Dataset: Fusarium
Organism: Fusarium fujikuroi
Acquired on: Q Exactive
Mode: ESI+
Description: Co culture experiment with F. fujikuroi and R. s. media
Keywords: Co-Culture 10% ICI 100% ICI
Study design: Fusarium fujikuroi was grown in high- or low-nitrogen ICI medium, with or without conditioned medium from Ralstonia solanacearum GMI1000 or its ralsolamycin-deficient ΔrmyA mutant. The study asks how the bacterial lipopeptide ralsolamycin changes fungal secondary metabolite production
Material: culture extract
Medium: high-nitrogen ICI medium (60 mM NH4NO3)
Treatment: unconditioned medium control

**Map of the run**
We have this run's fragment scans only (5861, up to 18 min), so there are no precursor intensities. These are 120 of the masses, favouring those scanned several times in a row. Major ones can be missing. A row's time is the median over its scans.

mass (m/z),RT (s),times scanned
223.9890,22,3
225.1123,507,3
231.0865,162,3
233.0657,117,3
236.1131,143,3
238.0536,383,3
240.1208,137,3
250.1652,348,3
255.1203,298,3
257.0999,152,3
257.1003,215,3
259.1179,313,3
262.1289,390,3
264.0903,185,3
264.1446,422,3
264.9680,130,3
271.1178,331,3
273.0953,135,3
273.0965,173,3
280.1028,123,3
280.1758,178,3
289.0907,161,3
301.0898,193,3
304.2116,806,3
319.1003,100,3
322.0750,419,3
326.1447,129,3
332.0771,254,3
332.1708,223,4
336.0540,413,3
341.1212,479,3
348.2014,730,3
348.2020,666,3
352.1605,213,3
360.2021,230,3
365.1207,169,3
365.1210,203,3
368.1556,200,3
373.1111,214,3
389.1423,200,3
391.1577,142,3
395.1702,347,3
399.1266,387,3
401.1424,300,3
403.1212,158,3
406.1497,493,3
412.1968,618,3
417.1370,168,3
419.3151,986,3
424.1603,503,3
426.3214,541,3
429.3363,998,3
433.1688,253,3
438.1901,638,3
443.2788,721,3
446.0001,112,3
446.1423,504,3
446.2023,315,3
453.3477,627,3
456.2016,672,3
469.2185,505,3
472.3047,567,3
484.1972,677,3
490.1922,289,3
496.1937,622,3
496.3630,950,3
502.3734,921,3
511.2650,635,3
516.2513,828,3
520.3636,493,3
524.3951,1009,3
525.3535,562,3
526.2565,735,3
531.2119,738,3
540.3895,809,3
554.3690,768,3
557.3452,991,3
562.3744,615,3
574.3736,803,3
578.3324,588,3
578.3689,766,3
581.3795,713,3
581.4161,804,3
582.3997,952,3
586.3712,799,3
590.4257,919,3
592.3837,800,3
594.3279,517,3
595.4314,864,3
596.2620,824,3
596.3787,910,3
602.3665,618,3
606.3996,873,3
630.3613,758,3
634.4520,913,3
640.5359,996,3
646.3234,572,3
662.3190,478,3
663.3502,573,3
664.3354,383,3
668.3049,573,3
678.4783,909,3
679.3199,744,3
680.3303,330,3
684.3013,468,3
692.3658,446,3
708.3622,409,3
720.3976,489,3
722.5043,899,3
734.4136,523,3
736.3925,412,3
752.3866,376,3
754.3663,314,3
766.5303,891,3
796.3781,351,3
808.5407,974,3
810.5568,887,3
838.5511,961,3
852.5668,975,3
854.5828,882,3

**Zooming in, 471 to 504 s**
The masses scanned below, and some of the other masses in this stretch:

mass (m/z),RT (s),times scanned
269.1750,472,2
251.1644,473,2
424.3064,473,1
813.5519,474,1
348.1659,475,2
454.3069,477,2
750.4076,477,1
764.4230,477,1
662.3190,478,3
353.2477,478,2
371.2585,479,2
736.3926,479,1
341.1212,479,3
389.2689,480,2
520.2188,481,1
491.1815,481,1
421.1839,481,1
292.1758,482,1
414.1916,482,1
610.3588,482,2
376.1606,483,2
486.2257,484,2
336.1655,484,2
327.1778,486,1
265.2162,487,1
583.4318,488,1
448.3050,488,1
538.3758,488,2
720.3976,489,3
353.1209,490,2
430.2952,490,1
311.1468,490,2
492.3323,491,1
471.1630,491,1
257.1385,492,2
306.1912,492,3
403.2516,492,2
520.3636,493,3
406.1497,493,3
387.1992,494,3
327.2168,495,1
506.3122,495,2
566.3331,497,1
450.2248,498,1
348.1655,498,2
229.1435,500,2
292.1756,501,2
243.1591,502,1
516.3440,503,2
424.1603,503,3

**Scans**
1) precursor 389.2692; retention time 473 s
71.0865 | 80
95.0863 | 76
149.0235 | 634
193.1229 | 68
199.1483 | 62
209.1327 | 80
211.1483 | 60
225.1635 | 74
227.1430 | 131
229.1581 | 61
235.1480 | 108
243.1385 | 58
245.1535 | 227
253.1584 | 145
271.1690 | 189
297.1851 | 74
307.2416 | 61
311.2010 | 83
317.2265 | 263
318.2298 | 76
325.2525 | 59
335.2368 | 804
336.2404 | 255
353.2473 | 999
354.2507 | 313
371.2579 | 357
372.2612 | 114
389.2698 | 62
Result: The ion is C24H37O4+. Class: Steroids and steroid derivatives.
Fragment ions:
- 71.0865: C5H11+
- 95.0863: C7H11+
- 149.0235: C8H5O3+
- 193.1229: C12H17O2+ (C12H20O2 lost)
- 199.1483: C15H19+ (C9H18O4 lost)
- 209.1327: C16H17+
- 211.1483: C16H19+ (C8H18O4 lost)
- 225.1635: C17H21+ (C7H16O4 lost)
- 227.1430: C16H19O+ (C8H18O3 lost)
- 243.1385: C16H19O2+ (C8H18O2 lost)
- 245.1535: C16H21O2+ (C8H16O2 lost)
- 271.1690: C18H23O2+ (C6H14O2 lost)
- 307.2416: C23H31+
- 311.2010: C21H27O2+
- 317.2265: C24H29+
- 325.2525: C23H33O+ (CH2O2 + H2O lost)
- 335.2368: C24H31O+ (3 H2O lost)
- 353.2473: C24H33O2+ (2 H2O lost)
- 371.2579: C24H35O3+ (H2O lost)
- 389.2698: C24H37O4+ (precursor)

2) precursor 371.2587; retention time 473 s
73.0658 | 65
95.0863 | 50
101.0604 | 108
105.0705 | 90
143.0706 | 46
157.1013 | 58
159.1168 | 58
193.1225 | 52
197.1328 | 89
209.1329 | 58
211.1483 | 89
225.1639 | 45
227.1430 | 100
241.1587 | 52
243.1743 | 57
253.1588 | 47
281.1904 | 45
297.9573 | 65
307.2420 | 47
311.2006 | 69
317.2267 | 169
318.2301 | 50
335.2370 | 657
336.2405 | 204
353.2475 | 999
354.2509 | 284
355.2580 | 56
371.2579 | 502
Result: The ion is C24H35O3+. Class: Steroids and steroid derivatives.
Fragment ions:
- 73.0658: C4H9O+
- 95.0863: C7H11+
- 101.0604: C5H9O2+
- 105.0705: C8H9+
- 157.1013: C12H13+
- 159.1168: C12H15+
- 193.1225: C12H17O2+ (C12H18O lost)
- 197.1328: C15H17+ (C9H18O3 lost)
- 209.1329: C16H17+ (C8H18O3 lost)
- 211.1483: C16H19+ (C8H16O3 lost)
- 225.1639: C17H21+ (C7H14O3 lost)
- 227.1430: C16H19O+ (C8H16O2 lost)
- 241.1587: C17H21O+ (C7H14O2 lost)
- 243.1743: C17H23O+ (C7H12O2 lost)
- 253.1588: C18H21O+ (C6H14O2 lost)
- 281.1904: C20H25O+ (C4H10O2 lost)
- 307.2420: C23H31+ (CH2O2 + H2O lost)
- 311.2006: C21H27O2+ (C3H8O lost)
- 317.2267: C24H29+ (3 H2O lost)
- 335.2370: C24H31O+ (2 H2O lost)
- 353.2475: C24H33O2+ (H2O lost)
- 371.2579: C24H35O3+ (precursor)

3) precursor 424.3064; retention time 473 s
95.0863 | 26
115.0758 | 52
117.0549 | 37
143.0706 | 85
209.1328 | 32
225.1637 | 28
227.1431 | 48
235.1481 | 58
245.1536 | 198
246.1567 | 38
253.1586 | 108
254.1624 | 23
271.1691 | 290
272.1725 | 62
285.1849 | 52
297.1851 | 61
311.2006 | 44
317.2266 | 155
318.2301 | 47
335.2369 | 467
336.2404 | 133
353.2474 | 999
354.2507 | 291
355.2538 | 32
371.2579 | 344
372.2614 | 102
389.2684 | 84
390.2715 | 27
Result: [M+NH4]+ of C24H38O5; best candidate, uncertain: 7-Ketodeoxycholic acid, CC(CCC(=O)O)C1CCC2C3C(=O)CC4CC(O)CCC4(C)C3CC(O)C12C. Class: Steroids and steroid derivatives.
Structure candidates for C24H38O5 [M+NH4]+, most likely first:
- 7-Ketodeoxycholic acid, CC(CCC(=O)O)C1CCC2C3C(=O)CC4CC(O)CCC4(C)C3CC(O)C12C, p=65%
- something else, p=35%
Fragment ions:
- 115.0758: C6H11O2+
- 227.1431: C16H19O+
- 311.2006: C21H27O2+
- 335.2369: C24H31O+
- 353.2474: C24H33O2+
- 371.2579: C24H35O3+ (2 H2O + NH3 lost)
- 389.2684: C24H37O4+ (H2O + NH3 lost)

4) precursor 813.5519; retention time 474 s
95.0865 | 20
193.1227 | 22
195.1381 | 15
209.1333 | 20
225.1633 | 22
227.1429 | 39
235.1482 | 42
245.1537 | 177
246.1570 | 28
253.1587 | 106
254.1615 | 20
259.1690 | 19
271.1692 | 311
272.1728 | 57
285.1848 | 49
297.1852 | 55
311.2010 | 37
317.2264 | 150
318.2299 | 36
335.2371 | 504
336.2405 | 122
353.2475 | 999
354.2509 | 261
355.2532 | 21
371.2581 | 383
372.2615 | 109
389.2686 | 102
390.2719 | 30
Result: Elutes with scan 3, and together they fit one molecule, C24H38O5, as [M+NH4]+ there and [2M+H]+ here. The ion is then C48H77O10+.
Fragment ions:
- 235.1482: C18H19+
- 245.1537: C16H21O2+
- 253.1587: C18H21O+
- 271.1692: C18H23O2+
- 285.1848: C19H25O2+
- 297.1852: C20H25O2+
- 317.2264: C24H29+
- 335.2371: C24H31O+
- 353.2475: C24H33O2+
- 371.2581: C24H35O3+
- 389.2686: C24H37O4+

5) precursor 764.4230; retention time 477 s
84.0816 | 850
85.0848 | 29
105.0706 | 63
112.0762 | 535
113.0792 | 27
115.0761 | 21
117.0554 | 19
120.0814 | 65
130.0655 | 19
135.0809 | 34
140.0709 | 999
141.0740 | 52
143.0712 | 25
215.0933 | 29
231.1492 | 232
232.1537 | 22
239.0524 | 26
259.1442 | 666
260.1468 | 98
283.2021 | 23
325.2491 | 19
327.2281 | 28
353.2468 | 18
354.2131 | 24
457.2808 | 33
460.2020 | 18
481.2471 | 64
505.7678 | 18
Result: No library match. No formula scored well. Low-mass fragments fit 140.0709 C7H10NO2+, 120.0814 C8H10N+, 112.0762 C6H10NO+, 105.0706 C8H9+, 84.0816 C5H10N+. Often a marker: 84.0816 (lysine or pipecolate immonium); isomers are possible.

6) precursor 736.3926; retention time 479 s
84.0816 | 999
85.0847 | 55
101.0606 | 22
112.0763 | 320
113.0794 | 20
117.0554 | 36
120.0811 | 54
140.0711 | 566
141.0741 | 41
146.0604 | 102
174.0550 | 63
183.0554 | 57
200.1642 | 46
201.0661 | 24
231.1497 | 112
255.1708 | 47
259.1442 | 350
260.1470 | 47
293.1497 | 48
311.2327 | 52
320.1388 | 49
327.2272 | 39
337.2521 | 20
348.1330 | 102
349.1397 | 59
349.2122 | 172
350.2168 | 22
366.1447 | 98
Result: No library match. No formula scored well. Low-mass fragments fit 140.0711 C7H10NO2+, 120.0811 C8H10N+, 112.0763 C6H10NO+, 84.0816 C5H10N+. Often a marker: 84.0816 (lysine or pipecolate immonium); isomers are possible.

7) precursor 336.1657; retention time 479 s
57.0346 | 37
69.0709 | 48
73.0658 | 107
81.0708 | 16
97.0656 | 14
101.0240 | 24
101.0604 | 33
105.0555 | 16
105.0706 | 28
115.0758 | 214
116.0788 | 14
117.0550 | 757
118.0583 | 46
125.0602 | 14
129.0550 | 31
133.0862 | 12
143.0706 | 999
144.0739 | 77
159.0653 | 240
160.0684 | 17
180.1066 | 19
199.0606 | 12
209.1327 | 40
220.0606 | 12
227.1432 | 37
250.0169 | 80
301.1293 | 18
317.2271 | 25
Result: Likely formula C14H22O8 ([M+NH4]+, ion C14H26NO8+).
Fragment ions:
- 69.0709: C5H9+
- 73.0658: C4H9O+
- 115.0758: C6H11O2+
- 117.0550: C5H9O3+
- 159.0653: C7H11O4+ (C7H15NO4 lost)

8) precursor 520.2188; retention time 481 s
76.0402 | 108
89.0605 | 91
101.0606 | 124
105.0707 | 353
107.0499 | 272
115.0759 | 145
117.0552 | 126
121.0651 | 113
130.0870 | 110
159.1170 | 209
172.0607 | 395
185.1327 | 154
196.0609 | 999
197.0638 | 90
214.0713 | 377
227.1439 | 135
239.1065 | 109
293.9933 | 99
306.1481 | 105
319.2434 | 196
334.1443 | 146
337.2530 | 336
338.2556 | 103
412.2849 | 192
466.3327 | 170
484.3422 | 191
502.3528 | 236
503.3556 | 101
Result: Likely formula C26H33NO10 ([M+H]+, ion C26H34NO10+). A better scan would help confirm this.
Fragment ions:
- 76.0402: C2H6NO2+
- 89.0605: C4H9O2+
- 101.0606: C5H9O2+
- 105.0707: C8H9+
- 107.0499: C7H7O+
- 115.0759: C6H11O2+
- 117.0552: C5H9O3+
- 121.0651: C8H9O+
- 130.0870: C6H12NO2+
- 159.1170: C12H15+
- 172.0607: C7H10NO4+
- 185.1327: C14H17+
- 196.0609: C9H10NO4+
- 214.0713: C9H12NO5+
- 227.1439: C16H19O+
- 239.1065: C16H15O2+
- 306.1481: C17H22O5+•

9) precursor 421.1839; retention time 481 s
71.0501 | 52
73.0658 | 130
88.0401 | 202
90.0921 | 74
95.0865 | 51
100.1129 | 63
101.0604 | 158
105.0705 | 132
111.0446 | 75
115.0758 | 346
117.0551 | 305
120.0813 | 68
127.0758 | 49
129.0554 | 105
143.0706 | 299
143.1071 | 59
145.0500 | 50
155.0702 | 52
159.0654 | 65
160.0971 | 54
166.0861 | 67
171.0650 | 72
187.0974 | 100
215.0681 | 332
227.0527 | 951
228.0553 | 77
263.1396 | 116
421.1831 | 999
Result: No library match. No formula scored well. Low-mass fragments fit 160.0971 C7H14NO3+, 143.1071 C8H15O2+, 129.0554 C6H9O3+, 127.0758 C7H11O2+, 120.0813 C8H10N+, 117.0551 C5H9O3+, 115.0758 C6H11O2+, 111.0446 C6H7O2+, 105.0705 C8H9+, 101.0604 C5H9O2+, 100.1129 C6H14N+, 95.0865 C7H11+, 90.0921 C4H12NO+, 88.0401 C3H6NO2+, 73.0658 C4H9O+, 71.0501 C4H7O+.

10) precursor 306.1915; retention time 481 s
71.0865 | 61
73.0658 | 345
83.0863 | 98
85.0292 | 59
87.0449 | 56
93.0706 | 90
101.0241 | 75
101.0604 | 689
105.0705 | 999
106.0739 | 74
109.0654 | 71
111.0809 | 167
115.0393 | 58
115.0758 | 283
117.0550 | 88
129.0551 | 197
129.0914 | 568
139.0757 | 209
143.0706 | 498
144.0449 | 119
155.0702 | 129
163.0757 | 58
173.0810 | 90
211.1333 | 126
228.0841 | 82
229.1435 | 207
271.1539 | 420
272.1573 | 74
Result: Likely formula C14H24O6 ([M+NH4]+, ion C14H28NO6+).
Fragment ions:
- 71.0865: C5H11+
- 73.0658: C4H9O+
- 83.0863: C6H11+
- 85.0292: C4H5O2+
- 87.0449: C4H7O2+
- 93.0706: C7H9+
- 101.0241: C4H5O3+
- 101.0604: C5H9O2+
- 105.0705: C8H9+
- 109.0654: C7H9O+
- 111.0809: C7H11O+ (C7H17NO5 lost)
- 115.0393: C5H7O3+ (C9H21NO3 lost)
- 115.0758: C6H11O2+ (C8H17NO4 lost)
- 117.0550: C5H9O3+ (C9H19NO3 lost)
- 129.0551: C6H9O3+ (C8H19NO3 lost)
- 129.0914: C7H13O2+ (C7H15NO4 lost)
- 139.0757: C8H11O2+
- 155.0702: C8H11O3+
- 163.0757: C10H11O2+
- 173.0810: C8H13O4+ (C6H15NO2 lost)
- 211.1333: C12H19O3+
- 229.1435: C12H21O4+ (C2H7NO2 lost)
- 271.1539: C14H23O5+ (H2O + NH3 lost)

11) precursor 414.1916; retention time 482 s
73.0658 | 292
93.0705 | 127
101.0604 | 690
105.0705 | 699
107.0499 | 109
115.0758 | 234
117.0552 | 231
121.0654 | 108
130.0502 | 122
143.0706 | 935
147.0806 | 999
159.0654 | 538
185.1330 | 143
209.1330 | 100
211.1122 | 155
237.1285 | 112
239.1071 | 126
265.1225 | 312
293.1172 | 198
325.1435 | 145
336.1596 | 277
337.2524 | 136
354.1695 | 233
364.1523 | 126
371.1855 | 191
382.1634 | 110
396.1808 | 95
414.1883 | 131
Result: The ion is C23H28NO6+.
Fragment ions:
- 73.0658: C4H9O+
- 93.0705: C7H9+
- 101.0604: C5H9O2+
- 105.0705: C8H9+
- 107.0499: C7H7O+
- 115.0758: C6H11O2+
- 117.0552: C5H9O3+
- 121.0654: C8H9O+
- 130.0502: C5H8NO3+
- 147.0806: C10H11O+
- 159.0654: C7H11O4+
- 185.1330: C14H17+
- 209.1330: C16H17+
- 211.1122: C15H15O+
- 237.1285: C17H17O+ (C6H11NO5 lost)
- 239.1071: C16H15O2+ (C7H13NO4 lost)
- 265.1225: C18H17O2+ (C5H11NO4 lost)
- 293.1172: C19H17O3+ (C4H11NO3 lost)
- 325.1435: C20H21O4+ (C3H7NO2 lost)
- 336.1596: C21H22NO3+ (C2H6O3 lost)
- 354.1695: C21H24NO4+ (C2H4O2 lost)
- 371.1855: C22H27O5+ (HNCO lost)
- 396.1808: C23H26NO5+ (H2O lost)
- 414.1883: C23H28NO6+ (precursor)

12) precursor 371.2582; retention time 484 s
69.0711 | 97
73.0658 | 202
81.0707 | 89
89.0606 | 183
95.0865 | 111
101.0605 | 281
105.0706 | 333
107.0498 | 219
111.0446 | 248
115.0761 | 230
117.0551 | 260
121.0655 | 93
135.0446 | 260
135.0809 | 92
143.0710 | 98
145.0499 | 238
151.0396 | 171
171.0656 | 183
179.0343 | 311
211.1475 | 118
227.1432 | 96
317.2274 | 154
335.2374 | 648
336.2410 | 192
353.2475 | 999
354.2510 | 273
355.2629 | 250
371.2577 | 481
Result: The ion is C24H35O3+. Class: Steroids and steroid derivatives.
Fragment ions:
- 73.0658: C4H9O+
- 81.0707: C6H9+
- 95.0865: C7H11+
- 101.0605: C5H9O2+
- 105.0706: C8H9+
- 107.0498: C7H7O+
- 111.0446: C6H7O2+
- 115.0761: C6H11O2+
- 117.0551: C5H9O3+
- 121.0655: C8H9O+
- 135.0446: C8H7O2+
- 135.0809: C9H11O+
- 151.0396: C8H7O3+
- 227.1432: C16H19O+ (C8H16O2 lost)
- 317.2274: C24H29+ (3 H2O lost)
- 335.2374: C24H31O+ (2 H2O lost)
- 353.2475: C24H33O2+ (H2O lost)
- 371.2577: C24H35O3+ (precursor)

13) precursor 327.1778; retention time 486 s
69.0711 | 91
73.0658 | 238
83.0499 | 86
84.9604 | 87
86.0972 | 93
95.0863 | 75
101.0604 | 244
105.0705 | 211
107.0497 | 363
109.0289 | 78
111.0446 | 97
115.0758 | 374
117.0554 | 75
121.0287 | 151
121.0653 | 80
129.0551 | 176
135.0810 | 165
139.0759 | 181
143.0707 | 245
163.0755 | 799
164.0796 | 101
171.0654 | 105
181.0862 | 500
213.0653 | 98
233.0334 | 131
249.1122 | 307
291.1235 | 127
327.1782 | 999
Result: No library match. No formula scored well. Low-mass fragments fit 135.0810 C9H11O+, 129.0551 C6H9O3+, 121.0653 C8H9O+, 117.0554 C5H9O3+, 115.0758 C6H11O2+, 111.0446 C6H7O2+, 109.0289 C6H5O2+, 107.0497 C7H7O+, 105.0705 C8H9+, 101.0604 C5H9O2+, 95.0863 C7H11+, 86.0972 C5H12N+, 83.0499 C5H7O+.

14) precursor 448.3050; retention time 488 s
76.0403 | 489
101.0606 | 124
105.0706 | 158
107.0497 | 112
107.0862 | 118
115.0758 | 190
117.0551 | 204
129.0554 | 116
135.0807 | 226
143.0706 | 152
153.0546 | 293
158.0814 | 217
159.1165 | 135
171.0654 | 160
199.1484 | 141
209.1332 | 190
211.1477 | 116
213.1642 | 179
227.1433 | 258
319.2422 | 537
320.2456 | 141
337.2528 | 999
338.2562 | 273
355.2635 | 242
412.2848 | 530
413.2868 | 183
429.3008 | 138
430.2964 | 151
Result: The ion is C26H42NO5+. Class: Steroids and steroid derivatives.
Fragment ions:
- 76.0403: C2H6NO2+
- 101.0606: C5H9O2+
- 105.0706: C8H9+
- 107.0497: C7H7O+
- 107.0862: C8H11+
- 115.0758: C6H11O2+
- 117.0551: C5H9O3+
- 129.0554: C6H9O3+
- 135.0807: C9H11O+
- 153.0546: C8H9O3+
- 158.0814: C7H12NO3+
- 159.1165: C12H15+
- 171.0654: C8H11O4+
- 199.1484: C15H19+
- 209.1332: C16H17+
- 211.1477: C16H19+
- 213.1642: C16H21+
- 227.1433: C16H19O+
- 319.2422: C24H31+
- 337.2528: C24H33O+
- 355.2635: C24H35O2+ (C2H7NO3 lost)
- 412.2848: C26H38NO3+ (2 H2O lost)
- 430.2964: C26H40NO4+ (H2O lost)

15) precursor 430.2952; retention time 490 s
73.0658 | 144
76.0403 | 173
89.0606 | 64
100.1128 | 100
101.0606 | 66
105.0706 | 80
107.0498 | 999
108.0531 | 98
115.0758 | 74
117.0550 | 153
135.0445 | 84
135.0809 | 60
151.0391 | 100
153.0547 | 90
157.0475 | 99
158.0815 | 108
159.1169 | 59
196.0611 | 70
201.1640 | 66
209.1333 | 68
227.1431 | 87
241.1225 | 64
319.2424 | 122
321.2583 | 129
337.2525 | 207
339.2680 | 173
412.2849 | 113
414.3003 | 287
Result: The ion is C26H40NO4+.
Fragment ions:
- 73.0658: C4H9O+
- 76.0403: C2H6NO2+
- 100.1128: C6H14N+
- 101.0606: C5H9O2+
- 105.0706: C8H9+
- 107.0498: C7H7O+
- 115.0758: C6H11O2+
- 117.0550: C5H9O3+
- 135.0445: C8H7O2+
- 135.0809: C9H11O+
- 151.0391: C8H7O3+
- 153.0547: C8H9O3+
- 158.0815: C7H12NO3+
- 159.1169: C12H15+
- 196.0611: C9H10NO4+
- 201.1640: C15H21+
- 209.1333: C16H17+
- 227.1431: C16H19O+
- 241.1225: C16H17O2+ (C10H23NO2 lost)
- 319.2424: C24H31+
- 321.2583: C24H33+ (C2H7NO4 lost)
- 337.2525: C24H33O+ (C2H7NO3 lost)
- 339.2680: C24H35O+ (C2H5NO3 lost)
- 412.2849: C26H38NO3+ (H2O lost)

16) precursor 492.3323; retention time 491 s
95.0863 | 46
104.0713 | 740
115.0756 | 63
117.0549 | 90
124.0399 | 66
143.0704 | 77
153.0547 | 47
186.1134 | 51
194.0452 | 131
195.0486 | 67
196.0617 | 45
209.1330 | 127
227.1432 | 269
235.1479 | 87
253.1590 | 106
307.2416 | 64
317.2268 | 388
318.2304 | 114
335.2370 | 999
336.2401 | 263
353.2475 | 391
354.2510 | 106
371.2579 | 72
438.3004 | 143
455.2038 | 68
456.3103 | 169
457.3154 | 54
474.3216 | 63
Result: Likely formula C28H45NO6 ([M+H]+, ion C28H46NO6+).

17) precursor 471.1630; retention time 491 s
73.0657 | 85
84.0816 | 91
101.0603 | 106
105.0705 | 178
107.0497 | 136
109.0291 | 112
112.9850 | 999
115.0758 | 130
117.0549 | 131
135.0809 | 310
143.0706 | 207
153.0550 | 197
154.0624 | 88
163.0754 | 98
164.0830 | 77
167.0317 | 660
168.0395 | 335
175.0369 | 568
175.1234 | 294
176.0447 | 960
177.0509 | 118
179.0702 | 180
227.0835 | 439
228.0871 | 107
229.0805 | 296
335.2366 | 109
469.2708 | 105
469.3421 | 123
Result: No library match. No formula scored well. Low-mass fragments fit 153.0550 C8H9O3+, 135.0809 C9H11O+, 117.0549 C5H9O3+, 115.0758 C6H11O2+, 109.0291 C6H5O2+, 107.0497 C7H7O+, 105.0705 C8H9+, 101.0603 C5H9O2+, 84.0816 C5H10N+, 73.0657 C4H9O+.

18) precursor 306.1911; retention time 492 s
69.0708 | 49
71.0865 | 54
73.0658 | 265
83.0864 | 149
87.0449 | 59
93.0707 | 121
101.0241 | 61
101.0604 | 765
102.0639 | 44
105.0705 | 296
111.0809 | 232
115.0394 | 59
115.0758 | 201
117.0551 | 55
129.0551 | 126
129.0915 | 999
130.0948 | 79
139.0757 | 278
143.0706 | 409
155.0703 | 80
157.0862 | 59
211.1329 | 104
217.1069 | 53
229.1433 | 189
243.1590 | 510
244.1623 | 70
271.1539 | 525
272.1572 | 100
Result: Likely formula C14H24O6 ([M+NH4]+, ion C14H28NO6+).
Fragment ions:
- 69.0708: C5H9+
- 71.0865: C5H11+
- 73.0658: C4H9O+
- 83.0864: C6H11+
- 87.0449: C4H7O2+
- 93.0707: C7H9+
- 101.0241: C4H5O3+
- 101.0604: C5H9O2+
- 105.0705: C8H9+
- 111.0809: C7H11O+ (C7H17NO5 lost)
- 115.0394: C5H7O3+ (C9H21NO3 lost)
- 115.0758: C6H11O2+ (C8H17NO4 lost)
- 117.0551: C5H9O3+ (C9H19NO3 lost)
- 129.0551: C6H9O3+ (C8H19NO3 lost)
- 129.0915: C7H13O2+ (C7H15NO4 lost)
- 139.0757: C8H11O2+
- 155.0703: C8H11O3+
- 157.0862: C8H13O3+ (C6H15NO3 lost)
- 211.1329: C12H19O3+
- 217.1069: C10H17O5+ (C4H11NO lost)
- 229.1433: C12H21O4+ (C2H7NO2 lost)
- 243.1590: C13H23O4+ (CH5NO2 lost)
- 271.1539: C14H23O5+ (H2O + NH3 lost)

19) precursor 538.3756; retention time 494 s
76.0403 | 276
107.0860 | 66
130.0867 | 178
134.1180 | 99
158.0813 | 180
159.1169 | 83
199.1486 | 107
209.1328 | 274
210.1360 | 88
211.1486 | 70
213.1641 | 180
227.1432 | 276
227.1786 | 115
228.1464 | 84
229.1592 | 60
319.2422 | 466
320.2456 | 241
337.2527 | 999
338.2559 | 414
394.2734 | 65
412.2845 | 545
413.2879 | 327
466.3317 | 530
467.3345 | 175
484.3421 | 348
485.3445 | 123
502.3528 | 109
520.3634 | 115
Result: Likely formula C30H51NO7 ([M+H]+, ion C30H52NO7+).
Fragment ions:
- 76.0403: C2H6NO2+
- 107.0860: C8H11+
- 130.0867: C6H12NO2+
- 134.1180: C6H16NO2+
- 158.0813: C7H12NO3+
- 159.1169: C12H15+
- 199.1486: C15H19+
- 209.1328: C16H17+
- 211.1486: C16H19+
- 213.1641: C16H21+
- 227.1432: C16H19O+
- 229.1592: C16H21O+
- 320.2456: C16H34NO5+
- 412.2845: C23H40O6+•
- 466.3317: C30H44NO3+
- 484.3421: C30H46NO4+ (3 H2O lost)
- 502.3528: C30H48NO5+ (2 H2O lost)
- 520.3634: C30H50NO6+ (H2O lost)

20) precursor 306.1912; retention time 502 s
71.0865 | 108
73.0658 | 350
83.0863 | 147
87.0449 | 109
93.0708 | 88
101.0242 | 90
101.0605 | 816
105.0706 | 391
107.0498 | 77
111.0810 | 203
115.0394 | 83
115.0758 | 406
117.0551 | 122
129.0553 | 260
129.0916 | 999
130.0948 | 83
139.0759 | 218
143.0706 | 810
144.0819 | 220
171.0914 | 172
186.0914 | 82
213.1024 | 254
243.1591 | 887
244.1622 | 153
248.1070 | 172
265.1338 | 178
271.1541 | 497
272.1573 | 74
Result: The ion is C14H28NO6+.
Fragment ions:
- 71.0865: C5H11+
- 73.0658: C4H9O+
- 83.0863: C6H11+
- 87.0449: C4H7O2+
- 93.0708: C7H9+
- 101.0242: C4H5O3+
- 101.0605: C5H9O2+
- 105.0706: C8H9+
- 107.0498: C7H7O+
- 111.0810: C7H11O+ (C7H17NO5 lost)
- 115.0394: C5H7O3+ (C9H21NO3 lost)
- 115.0758: C6H11O2+ (C8H17NO4 lost)
- 117.0551: C5H9O3+ (C9H19NO3 lost)
- 129.0553: C6H9O3+ (C8H19NO3 lost)
- 129.0916: C7H13O2+ (C7H15NO4 lost)
- 139.0759: C8H11O2+
- 243.1591: C13H23O4+ (CH5NO2 lost)
- 271.1541: C14H23O5+ (H2O + NH3 lost)

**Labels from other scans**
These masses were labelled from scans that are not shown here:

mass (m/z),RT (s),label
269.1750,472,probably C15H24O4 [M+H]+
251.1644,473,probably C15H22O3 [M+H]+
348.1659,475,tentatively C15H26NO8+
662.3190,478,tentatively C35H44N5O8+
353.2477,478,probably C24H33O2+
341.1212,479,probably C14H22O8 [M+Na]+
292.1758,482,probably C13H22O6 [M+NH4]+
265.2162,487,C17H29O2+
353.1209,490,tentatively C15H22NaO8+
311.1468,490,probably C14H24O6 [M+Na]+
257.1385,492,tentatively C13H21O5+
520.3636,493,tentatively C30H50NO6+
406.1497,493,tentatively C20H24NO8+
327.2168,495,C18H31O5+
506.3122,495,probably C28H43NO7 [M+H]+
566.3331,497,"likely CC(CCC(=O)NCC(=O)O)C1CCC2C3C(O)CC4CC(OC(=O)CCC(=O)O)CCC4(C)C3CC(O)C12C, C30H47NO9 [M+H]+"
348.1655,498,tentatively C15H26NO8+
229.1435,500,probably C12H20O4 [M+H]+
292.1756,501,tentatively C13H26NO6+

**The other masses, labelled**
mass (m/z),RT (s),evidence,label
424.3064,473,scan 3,"tentatively 7-Ketodeoxycholic acid, C24H38O5 [M+NH4]+"
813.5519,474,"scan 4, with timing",probably [2M+H]+ of the molecule that gives 424.3064 (tentatively 7-Ketodeoxycholic acid)
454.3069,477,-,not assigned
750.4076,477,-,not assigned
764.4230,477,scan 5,not assigned
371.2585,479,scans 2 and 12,C24H35O3+
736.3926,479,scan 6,not assigned
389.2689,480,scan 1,C24H37O4+
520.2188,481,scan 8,probably C26H33NO10 [M+H]+
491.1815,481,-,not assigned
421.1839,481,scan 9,not assigned
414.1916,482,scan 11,C23H28NO6+
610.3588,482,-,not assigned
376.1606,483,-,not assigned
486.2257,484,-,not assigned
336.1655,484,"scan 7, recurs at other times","probably C14H22O8 [M+NH4]+ (perhaps background, or a peak's tail)"
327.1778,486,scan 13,not assigned
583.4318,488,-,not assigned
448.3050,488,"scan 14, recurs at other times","C26H42NO5+ (perhaps background, or a peak's tail)"
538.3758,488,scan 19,probably C30H51NO7 [M+H]+
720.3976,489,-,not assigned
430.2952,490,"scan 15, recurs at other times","C26H40NO4+ (perhaps background, or a peak's tail)"
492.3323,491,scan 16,probably C28H45NO6 [M+H]+
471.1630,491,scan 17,not assigned
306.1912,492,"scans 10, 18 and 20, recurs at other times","probably C14H24O6 [M+NH4]+ (perhaps background, or a peak's tail)"
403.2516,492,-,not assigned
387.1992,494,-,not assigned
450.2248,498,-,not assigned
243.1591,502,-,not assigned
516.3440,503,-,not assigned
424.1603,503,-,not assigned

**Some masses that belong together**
- At 473 s, 2 masses probably come from one molecule, tentatively 7-Ketodeoxycholic acid (C24H38O5): 424.3064 [M+NH4]+ and 813.5519 [2M+H]+.